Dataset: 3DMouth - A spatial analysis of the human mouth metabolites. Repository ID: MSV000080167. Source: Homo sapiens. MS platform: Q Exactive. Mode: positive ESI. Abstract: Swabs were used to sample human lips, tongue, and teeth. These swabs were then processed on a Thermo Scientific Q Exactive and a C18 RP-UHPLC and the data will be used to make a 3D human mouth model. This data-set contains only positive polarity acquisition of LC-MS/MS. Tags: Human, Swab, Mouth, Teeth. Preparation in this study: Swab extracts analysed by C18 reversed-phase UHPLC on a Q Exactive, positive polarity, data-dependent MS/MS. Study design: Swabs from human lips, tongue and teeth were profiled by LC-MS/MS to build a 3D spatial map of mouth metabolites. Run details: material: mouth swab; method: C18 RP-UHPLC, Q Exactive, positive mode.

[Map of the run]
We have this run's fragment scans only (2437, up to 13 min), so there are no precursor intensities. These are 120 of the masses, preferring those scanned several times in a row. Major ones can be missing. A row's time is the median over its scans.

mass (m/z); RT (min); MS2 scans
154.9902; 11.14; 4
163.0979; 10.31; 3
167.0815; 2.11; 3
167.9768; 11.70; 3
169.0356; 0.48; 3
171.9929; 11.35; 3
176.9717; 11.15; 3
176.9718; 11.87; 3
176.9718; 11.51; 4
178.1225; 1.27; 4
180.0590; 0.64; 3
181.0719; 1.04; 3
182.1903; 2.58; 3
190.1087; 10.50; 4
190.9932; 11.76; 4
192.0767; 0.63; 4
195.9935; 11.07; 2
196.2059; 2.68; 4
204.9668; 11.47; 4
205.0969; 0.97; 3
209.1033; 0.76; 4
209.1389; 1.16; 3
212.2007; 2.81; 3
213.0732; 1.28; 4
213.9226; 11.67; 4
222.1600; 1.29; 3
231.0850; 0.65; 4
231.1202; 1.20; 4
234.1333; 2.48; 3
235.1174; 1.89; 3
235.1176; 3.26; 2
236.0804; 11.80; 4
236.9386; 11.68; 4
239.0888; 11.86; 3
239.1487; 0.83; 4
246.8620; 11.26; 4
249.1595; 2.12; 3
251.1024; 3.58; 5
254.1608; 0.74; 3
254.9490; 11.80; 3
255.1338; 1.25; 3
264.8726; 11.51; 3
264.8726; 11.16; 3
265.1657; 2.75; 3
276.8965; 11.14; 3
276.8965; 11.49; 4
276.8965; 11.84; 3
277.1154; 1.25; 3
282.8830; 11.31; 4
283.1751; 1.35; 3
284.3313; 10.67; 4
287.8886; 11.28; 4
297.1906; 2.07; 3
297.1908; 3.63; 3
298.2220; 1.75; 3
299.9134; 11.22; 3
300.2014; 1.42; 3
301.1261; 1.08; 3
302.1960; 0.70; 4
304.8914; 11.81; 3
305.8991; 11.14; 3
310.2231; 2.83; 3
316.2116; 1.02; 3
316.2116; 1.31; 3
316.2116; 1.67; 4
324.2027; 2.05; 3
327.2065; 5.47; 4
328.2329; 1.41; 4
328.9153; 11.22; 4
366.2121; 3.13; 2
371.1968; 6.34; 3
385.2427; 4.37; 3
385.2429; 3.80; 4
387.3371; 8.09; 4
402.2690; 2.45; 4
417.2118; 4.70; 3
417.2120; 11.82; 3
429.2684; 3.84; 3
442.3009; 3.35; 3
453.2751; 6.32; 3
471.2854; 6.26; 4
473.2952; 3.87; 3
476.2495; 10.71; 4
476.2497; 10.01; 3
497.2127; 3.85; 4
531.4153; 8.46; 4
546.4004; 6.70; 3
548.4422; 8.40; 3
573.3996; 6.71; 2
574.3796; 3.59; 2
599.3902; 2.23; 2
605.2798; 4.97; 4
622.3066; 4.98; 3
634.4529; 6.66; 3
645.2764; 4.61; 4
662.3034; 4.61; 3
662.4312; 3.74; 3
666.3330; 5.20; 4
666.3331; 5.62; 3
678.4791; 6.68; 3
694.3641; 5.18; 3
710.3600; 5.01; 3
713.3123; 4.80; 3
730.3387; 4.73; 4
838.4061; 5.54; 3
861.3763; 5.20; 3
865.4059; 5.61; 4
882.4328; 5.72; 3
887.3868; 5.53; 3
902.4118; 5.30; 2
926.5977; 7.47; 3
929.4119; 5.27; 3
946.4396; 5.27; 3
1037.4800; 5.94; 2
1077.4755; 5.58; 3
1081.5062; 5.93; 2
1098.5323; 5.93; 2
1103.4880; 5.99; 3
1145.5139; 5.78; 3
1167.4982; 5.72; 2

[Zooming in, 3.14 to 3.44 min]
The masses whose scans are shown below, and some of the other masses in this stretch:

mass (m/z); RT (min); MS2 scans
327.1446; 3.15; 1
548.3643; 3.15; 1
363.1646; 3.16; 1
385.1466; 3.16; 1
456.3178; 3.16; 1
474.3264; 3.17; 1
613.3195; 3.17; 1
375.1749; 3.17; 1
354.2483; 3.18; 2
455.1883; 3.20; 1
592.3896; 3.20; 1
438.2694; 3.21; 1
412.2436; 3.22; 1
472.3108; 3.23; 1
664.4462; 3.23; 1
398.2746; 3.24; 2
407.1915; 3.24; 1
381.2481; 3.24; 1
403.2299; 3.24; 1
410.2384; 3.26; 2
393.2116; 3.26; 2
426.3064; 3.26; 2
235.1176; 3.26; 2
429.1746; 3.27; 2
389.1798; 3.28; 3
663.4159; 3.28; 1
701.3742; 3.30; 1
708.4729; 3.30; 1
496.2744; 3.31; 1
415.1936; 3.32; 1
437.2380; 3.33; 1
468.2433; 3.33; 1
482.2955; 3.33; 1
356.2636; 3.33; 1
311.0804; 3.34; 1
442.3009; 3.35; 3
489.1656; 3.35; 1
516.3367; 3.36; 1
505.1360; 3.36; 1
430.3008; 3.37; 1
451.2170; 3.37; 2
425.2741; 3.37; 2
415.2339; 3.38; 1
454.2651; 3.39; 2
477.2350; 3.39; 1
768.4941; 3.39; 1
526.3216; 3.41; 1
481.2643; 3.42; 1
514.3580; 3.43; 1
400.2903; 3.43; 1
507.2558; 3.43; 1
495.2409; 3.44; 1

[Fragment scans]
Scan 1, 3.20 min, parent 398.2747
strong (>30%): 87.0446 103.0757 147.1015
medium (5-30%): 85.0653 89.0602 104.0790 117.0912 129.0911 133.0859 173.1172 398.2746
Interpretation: Peaks explained: 147.1015 C7H15O3+, 103.0757 C5H11O2+, 87.0446 C4H7O2+. Tentatively C=CCOCCOCCOCCOCCOCCOCCOCCOC (C18H36O8, [M+NH4]+). Class: Organooxygen compounds.
Possible structures for C18H36O8 [M+NH4]+ (probability): C=CCOCCOCCOCCOCCOCCOCCOCCOC 69%; not listed 31%

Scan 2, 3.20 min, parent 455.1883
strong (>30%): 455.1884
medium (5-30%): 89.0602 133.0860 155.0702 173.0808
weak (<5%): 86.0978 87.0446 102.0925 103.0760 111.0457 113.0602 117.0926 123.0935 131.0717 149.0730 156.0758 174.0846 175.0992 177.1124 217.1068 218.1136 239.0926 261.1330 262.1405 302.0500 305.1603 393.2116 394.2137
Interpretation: Best ion formula, uncertain: C20H32NaO10+.
Possible structures for C20H32O10 [M+Na]+ (probability): 1,4,7,14,17,20-hexaoxacyclohexacosane-8,13,21,26-tetrone, O=C1CCCCC(=O)OCCOCCOC(=O)CCCCC(=O)OCCOCCO1 14%; not listed 86%

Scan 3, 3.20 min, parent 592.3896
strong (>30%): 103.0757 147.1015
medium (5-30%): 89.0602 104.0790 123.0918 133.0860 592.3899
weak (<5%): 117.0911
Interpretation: Assigned ions: 147.1015 C7H15O3+, 133.0860 C6H13O3+, 117.0911 C6H13O2+, 103.0757 C5H11O2+, 89.0602 C4H9O2+. Tentatively COCCOCCOCCOCCOCCOCCOCCOCCOCCOCCOCCOCCOC (C26H54O13, [M+NH4]+).
Possible structures for C26H54O13 [M+NH4]+ (probability): COCCOCCOCCOCCOCCOCCOCCOCCOCCOCCOCCOCCOC 58%; not listed 42%

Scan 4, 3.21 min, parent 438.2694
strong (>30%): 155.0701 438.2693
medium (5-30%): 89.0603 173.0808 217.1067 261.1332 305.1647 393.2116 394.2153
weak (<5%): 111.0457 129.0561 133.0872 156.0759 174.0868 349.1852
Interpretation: Losses from the precursor: C2H7N to 393.2116. By mass alone: 89.0603 C4H9O2+.

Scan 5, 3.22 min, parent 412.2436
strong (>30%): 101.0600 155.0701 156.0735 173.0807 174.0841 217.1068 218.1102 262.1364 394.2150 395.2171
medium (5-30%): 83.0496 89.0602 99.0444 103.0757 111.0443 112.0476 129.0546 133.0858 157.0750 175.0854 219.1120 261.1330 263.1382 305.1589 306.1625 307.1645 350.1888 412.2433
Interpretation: Losses from the precursor: NH3 to 395.2171. Best ion formula, uncertain: C18H36NO9+. What was isolated is the M+2 isotope of that ion.

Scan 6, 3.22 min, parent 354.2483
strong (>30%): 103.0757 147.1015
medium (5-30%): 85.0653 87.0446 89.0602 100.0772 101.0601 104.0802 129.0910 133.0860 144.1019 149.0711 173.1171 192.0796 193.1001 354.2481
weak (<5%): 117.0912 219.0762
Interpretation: C16H36NO7+; most likely C16H32O7 as [M+NH4]+. No structure assigned. Class: Organooxygen compounds. A better scan would help confirm this.

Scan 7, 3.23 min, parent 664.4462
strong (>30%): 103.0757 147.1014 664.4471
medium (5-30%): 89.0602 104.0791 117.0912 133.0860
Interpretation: C30H66NO14+; most likely C30H62O14 as [M+NH4]+. No structure assigned. A better scan would help confirm this.

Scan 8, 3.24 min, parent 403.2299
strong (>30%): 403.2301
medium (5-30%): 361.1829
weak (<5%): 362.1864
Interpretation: Elutes with scan 1, and the two masses fit one molecule, C18H36O8, as [M+NH4]+ there and [M+Na]+ here. So this ion is probably C18H36NaO8+.

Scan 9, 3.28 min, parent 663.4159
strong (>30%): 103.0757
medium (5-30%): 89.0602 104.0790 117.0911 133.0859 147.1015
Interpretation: Tentatively COCCOCCOCCOCCOCCOCCOCCOCCOCCOCCOCCOCCOCCOCCOC (C30H62O15, [M+H]+). Class: Organooxygen compounds.
Possible structures for C30H62O15 [M+H]+ (probability): COCCOCCOCCOCCOCCOCCOCCOCCOCCOCCOCCOCCOCCOCCOC 61%; not listed 39%

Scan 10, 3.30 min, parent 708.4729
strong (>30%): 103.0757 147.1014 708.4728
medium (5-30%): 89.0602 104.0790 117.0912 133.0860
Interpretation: Best ion formula, uncertain: C32H70NO15+.
Possible structures for C32H66O15 [M+NH4]+ (probability): COCCOCCOCCOCCOCCOCCOCCOCCOCCOCCOCCOCCOCCOCCOC(C)C (in silico) 5%; COCCOCCOCCOCCOCC(C)(COCCOCCOCCOCCOC)COCCOCCOCCOCCOC 4%; CCCOCCOCCOCCOCCOCCOCCOCCOCCOCCOCCOCCOCCOCCOCCOC (in silico) 4%; not listed 87%

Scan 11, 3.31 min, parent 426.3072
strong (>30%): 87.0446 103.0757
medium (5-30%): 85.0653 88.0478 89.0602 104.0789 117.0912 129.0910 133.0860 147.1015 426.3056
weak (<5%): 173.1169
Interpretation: Best ion formula, uncertain: C20H44NO8+. This ion alone may not settle the call.

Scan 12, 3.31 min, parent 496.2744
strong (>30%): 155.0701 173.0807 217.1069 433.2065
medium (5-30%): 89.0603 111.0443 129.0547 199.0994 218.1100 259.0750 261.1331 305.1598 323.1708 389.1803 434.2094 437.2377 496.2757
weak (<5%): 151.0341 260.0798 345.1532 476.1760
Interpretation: C22H42NO11+; most likely C22H38O11 as [M+NH4]+. No structure assigned.

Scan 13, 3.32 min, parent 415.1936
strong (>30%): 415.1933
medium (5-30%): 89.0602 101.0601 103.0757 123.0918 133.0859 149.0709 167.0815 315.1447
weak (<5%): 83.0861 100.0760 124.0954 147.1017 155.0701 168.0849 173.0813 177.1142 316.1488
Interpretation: Composition C18H32NaO9+; not identified further. This ion alone may not settle the call.

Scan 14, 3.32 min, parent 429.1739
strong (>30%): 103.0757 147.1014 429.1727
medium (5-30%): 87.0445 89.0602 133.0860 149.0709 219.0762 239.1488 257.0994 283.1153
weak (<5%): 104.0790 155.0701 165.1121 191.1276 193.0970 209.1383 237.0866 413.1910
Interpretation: C18H30NaO10+; most likely C18H30O10 as [M+Na]+. No structure assigned. Class: Carboxylic acids and derivatives. A better scan would help confirm this.
Possible structures for C18H30O10 [M+Na]+ (probability): O=C(O)CCCCC(=O)OCCOCCOCCOC(=O)CCCCC(=O)O 31%; not listed 69%

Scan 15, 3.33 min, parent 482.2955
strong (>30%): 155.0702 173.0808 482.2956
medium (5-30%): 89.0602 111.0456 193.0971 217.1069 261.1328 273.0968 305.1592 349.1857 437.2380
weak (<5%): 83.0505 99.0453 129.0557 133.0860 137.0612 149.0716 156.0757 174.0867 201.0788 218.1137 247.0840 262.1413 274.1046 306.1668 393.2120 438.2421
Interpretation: Losses from the precursor: C2H7N to 437.2380. Best ion formula, uncertain: C22H44NO10+.

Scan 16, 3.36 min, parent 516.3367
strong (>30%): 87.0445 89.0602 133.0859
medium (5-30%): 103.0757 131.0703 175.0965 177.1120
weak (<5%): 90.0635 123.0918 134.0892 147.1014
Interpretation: Best ion formula, uncertain: C23H50NO11+.
Possible structures for C23H46O11 [M+NH4]+ (probability): C=CCOCCOCCOCCOCCOCCOCCOCCOCCOCCOCCO 15%; C=C(C)OCCOCCOCCOCCOCCOCCOCCOCCOCCOCCO (in silico) 7%; not listed 78%

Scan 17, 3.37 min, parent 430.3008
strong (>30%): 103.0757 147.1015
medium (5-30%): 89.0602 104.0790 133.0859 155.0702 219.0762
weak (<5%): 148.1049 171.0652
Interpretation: Best ion formula, uncertain: C19H44NO9+.

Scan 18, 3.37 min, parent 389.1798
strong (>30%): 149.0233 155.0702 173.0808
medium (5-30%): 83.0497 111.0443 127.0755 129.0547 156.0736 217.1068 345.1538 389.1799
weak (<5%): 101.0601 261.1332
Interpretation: Tentatively 1,4,7,14,17-pentaoxacyclotricosane-8,13,18,23-tetrone, O=C1CCCCC(=O)OCCOC(=O)CCCCC(=O)OCCOCCO1 (C18H28O9, [M+H]+).
Possible structures for C18H28O9 [M+H]+ (probability): 1,4,7,14,17-pentaoxacyclotricosane-8,13,18,23-tetrone, O=C1CCCCC(=O)OCCOC(=O)CCCCC(=O)OCCOCCO1 65%; not listed 35%

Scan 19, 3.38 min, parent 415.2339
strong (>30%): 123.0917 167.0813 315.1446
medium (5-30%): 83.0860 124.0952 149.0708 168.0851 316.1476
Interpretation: Assigned product ions: 315.1446 C16H19N4O3+, 167.0813 C8H11N2O2+, 149.0708 C8H9N2O+, 123.0917 C7H11N2+, 83.0860 C6H11+. Best ion formula, uncertain: C22H31N4O4+.

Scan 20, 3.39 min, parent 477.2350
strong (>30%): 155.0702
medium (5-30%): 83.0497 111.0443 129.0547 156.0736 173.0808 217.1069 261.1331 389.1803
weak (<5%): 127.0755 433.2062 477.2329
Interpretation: Peaks explained: 389.1803 C18H29O9+, 111.0443 C6H7O2+. C22H37O11+; most likely C22H36O11 as [M+H]+. No structure assigned.
Possible structures for C22H36O11 [M+H]+ (probability): O=C1CCCCC(=O)OCCOCCOC(=O)CCCCC(=O)OCCOCCOCCO1 (in silico) 20%; not listed 80%

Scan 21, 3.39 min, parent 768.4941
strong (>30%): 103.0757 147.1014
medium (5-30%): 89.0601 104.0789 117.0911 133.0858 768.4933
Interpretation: Tentatively COCCOCCOCCOCCOCCOCCOCCOCCOCCOCCOCCOCCOCCOCCOCCOCCOC (C34H70O17, [M+NH4]+). Class: Organooxygen compounds.
Possible structures for C34H70O17 [M+NH4]+ (probability): COCCOCCOCCOCCOCCOCCOCCOCCOCCOCCOCCOCCOCCOCCOCCOCCOC 64%; not listed 36%

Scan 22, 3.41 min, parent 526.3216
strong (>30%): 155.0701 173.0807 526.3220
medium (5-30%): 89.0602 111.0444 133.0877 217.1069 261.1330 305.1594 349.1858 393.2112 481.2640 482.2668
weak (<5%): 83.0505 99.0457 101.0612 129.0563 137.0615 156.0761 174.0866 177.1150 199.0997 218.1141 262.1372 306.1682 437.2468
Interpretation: Losses from the precursor: C2H7N to 481.2640. Peaks explained: 481.2640 C22H41O11+, 305.1594 C14H25O7+, 261.1330 C12H21O6+. Best ion formula, uncertain: C24H48NO11+.

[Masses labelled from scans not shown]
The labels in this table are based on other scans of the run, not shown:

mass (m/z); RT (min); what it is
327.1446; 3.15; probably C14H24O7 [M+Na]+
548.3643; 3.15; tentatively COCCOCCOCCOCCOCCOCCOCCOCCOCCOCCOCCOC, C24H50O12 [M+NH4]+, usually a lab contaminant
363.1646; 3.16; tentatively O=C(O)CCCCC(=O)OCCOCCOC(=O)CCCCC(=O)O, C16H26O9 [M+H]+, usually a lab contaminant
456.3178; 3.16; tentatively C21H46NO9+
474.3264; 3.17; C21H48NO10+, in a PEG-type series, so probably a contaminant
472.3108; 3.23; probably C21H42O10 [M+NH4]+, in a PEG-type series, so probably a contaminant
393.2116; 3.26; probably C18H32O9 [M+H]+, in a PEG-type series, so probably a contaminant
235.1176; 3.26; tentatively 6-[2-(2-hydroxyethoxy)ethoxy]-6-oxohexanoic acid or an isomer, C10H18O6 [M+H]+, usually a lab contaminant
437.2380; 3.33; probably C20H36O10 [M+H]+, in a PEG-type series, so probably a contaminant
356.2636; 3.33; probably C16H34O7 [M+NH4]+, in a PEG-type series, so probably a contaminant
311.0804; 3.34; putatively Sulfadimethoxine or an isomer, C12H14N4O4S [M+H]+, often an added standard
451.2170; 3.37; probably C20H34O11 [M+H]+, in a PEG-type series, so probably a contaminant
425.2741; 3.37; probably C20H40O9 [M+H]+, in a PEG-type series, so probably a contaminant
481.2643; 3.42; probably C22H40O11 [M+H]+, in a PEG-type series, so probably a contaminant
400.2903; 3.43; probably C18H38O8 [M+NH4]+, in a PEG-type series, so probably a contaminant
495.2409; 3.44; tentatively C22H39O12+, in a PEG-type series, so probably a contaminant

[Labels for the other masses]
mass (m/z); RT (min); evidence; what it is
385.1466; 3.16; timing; probably [M+Na]+ of the molecule that gives 363.1646 (tentatively O=C(O)CCCCC(=O)OCCOCCOC(=O)CCCCC(=O)O), usually a lab contaminant
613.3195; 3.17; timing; probably [M+K]+ of the molecule that gives 592.3896 (tentatively COCCOCCOCCOCCOCCOCCOCCOCCOCCOCCOCCOCCOC), usually a lab contaminant
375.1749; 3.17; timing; probably [M+K]+ of the molecule that gives 354.2483 (C16H32O7), in a PEG-type series, so probably a contaminant
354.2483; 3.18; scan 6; probably C16H32O7 [M+NH4]+, in a PEG-type series, so probably a contaminant
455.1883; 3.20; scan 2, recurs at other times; tentatively C20H32NaO10+ (perhaps background, or a peak's tail)
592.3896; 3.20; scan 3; tentatively COCCOCCOCCOCCOCCOCCOCCOCCOCCOCCOCCOCCOC, C26H54O13 [M+NH4]+, usually a lab contaminant
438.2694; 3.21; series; probably an ethoxylated polymer, one of a series with steps of C2H4O
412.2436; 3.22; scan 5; perhaps an isotope peak of C18H36NO9+
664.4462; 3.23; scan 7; probably C30H62O14 [M+NH4]+, in a PEG-type series, so probably a contaminant
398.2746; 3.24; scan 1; tentatively C=CCOCCOCCOCCOCCOCCOCCOCCOC, C18H36O8 [M+NH4]+, usually a lab contaminant
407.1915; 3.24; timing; probably [M+H]+ of the molecule that gives 429.1746 (C18H30O10)
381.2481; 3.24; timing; probably [M+H]+ of the molecule that gives 398.2746 (tentatively C=CCOCCOCCOCCOCCOCCOCCOCCOC), usually a lab contaminant
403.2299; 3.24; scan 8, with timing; probably [M+Na]+ of the molecule that gives 398.2746 (tentatively C=CCOCCOCCOCCOCCOCCOCCOCCOC), usually a lab contaminant
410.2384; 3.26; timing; probably [M+NH4]+ of the molecule that gives 393.2116 (C18H32O9), in a PEG-type series, so probably a contaminant
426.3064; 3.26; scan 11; tentatively C20H44NO8+, in a PEG-type series, so probably a contaminant
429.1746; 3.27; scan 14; probably C18H30O10 [M+Na]+
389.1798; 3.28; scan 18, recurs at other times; tentatively 1,4,7,14,17-pentaoxacyclotricosane-8,13,18,23-tetrone, C18H28O9 [M+H]+, usually a lab contaminant (perhaps background, or a peak's tail)
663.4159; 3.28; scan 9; tentatively COCCOCCOCCOCCOCCOCCOCCOCCOCCOCCOCCOCCOCCOCCOC, C30H62O15 [M+H]+, usually a lab contaminant
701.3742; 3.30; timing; probably [M+K]+ of the molecule that gives 663.4159 (C30H62O15), usually a lab contaminant
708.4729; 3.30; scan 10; tentatively C32H70NO15+, in a PEG-type series, so probably a contaminant
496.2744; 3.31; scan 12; probably C22H38O11 [M+NH4]+
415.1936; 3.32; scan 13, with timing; probably [M+Na]+ of the molecule that gives 393.2116 (C18H32O9), in a PEG-type series, so probably a contaminant
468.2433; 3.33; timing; probably [M+NH4]+ of the molecule that gives 451.2170 (C20H34O11), in a PEG-type series, so probably a contaminant
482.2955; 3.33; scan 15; tentatively C22H44NO10+, in a PEG-type series, so probably a contaminant
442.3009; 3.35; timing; probably [M+NH4]+ of the molecule that gives 425.2741 (C20H40O9), in a PEG-type series, so probably a contaminant
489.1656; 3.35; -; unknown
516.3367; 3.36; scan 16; tentatively C23H50NO11+, in a PEG-type series, so probably a contaminant
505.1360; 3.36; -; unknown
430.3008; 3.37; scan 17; tentatively C19H44NO9+, in a PEG-type series, so probably a contaminant
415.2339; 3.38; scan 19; tentatively C22H31N4O4+
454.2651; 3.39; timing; probably [M+NH4]+ of the molecule that gives 437.2380 (C20H36O10), in a PEG-type series, so probably a contaminant
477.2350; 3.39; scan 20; probably C22H36O11 [M+H]+
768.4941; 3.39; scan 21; tentatively COCCOCCOCCOCCOCCOCCOCCOCCOCCOCCOCCOCCOCCOCCOCCOCCOC, C34H70O17 [M+NH4]+, usually a lab contaminant
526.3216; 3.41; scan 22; tentatively C24H48NO11+, in a PEG-type series, so probably a contaminant
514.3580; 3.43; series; probably an ethoxylated polymer, one of a series with steps of C2H4O
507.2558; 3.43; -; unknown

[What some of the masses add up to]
- At 3.16 min, 2 masses probably come from one molecule, tentatively O=C(O)CCCCC(=O)OCCOCCOC(=O)CCCCC(=O)O (C16H26O9), usually a lab contaminant: 363.1646 [M+H]+ and 385.1466 [M+Na]+.
- At 3.18 min, 2 masses probably come from one molecule, C16H32O7, in a PEG-type series, so probably a contaminant: 354.2483 [M+NH4]+ and 375.1749 [M+K]+.
- At 3.20 min, 2 masses probably come from one molecule, tentatively COCCOCCOCCOCCOCCOCCOCCOCCOCCOCCOCCOCCOC (C26H54O13), usually a lab contaminant: 592.3896 [M+NH4]+ and 613.3195 [M+K]+.
- At 3.24 min, 3 masses probably come from one molecule, tentatively C=CCOCCOCCOCCOCCOCCOCCOCCOC (C18H36O8), usually a lab contaminant: 398.2746 [M+NH4]+, 381.2481 [M+H]+ and 403.2299 [M+Na]+.
- At 3.26 min, 3 masses probably come from one molecule, C18H32O9, in a PEG-type series, so probably a contaminant: 393.2116 [M+H]+, 415.1936 [M+Na]+ and 410.2384 [M+NH4]+.
- At 3.27 min, 2 masses probably come from one molecule, C18H30O10: 429.1746 [M+Na]+ and 407.1915 [M+H]+.
- At 3.28 min, 2 masses probably come from one molecule, tentatively COCCOCCOCCOCCOCCOCCOCCOCCOCCOCCOCCOCCOCCOCCOC (C30H62O15), usually a lab contaminant: 663.4159 [M+H]+ and 701.3742 [M+K]+.
- At 3.33 min, 2 masses probably come from one molecule, C20H36O10, in a PEG-type series, so probably a contaminant: 437.2380 [M+H]+ and 454.2651 [M+NH4]+.
- At 3.37 min, 2 masses probably come from one molecule, C20H34O11, in a PEG-type series, so probably a contaminant: 451.2170 [M+H]+ and 468.2433 [M+NH4]+.
- At 3.37 min, 2 masses probably come from one molecule, C20H40O9, in a PEG-type series, so probably a contaminant: 425.2741 [M+H]+ and 442.3009 [M+NH4]+.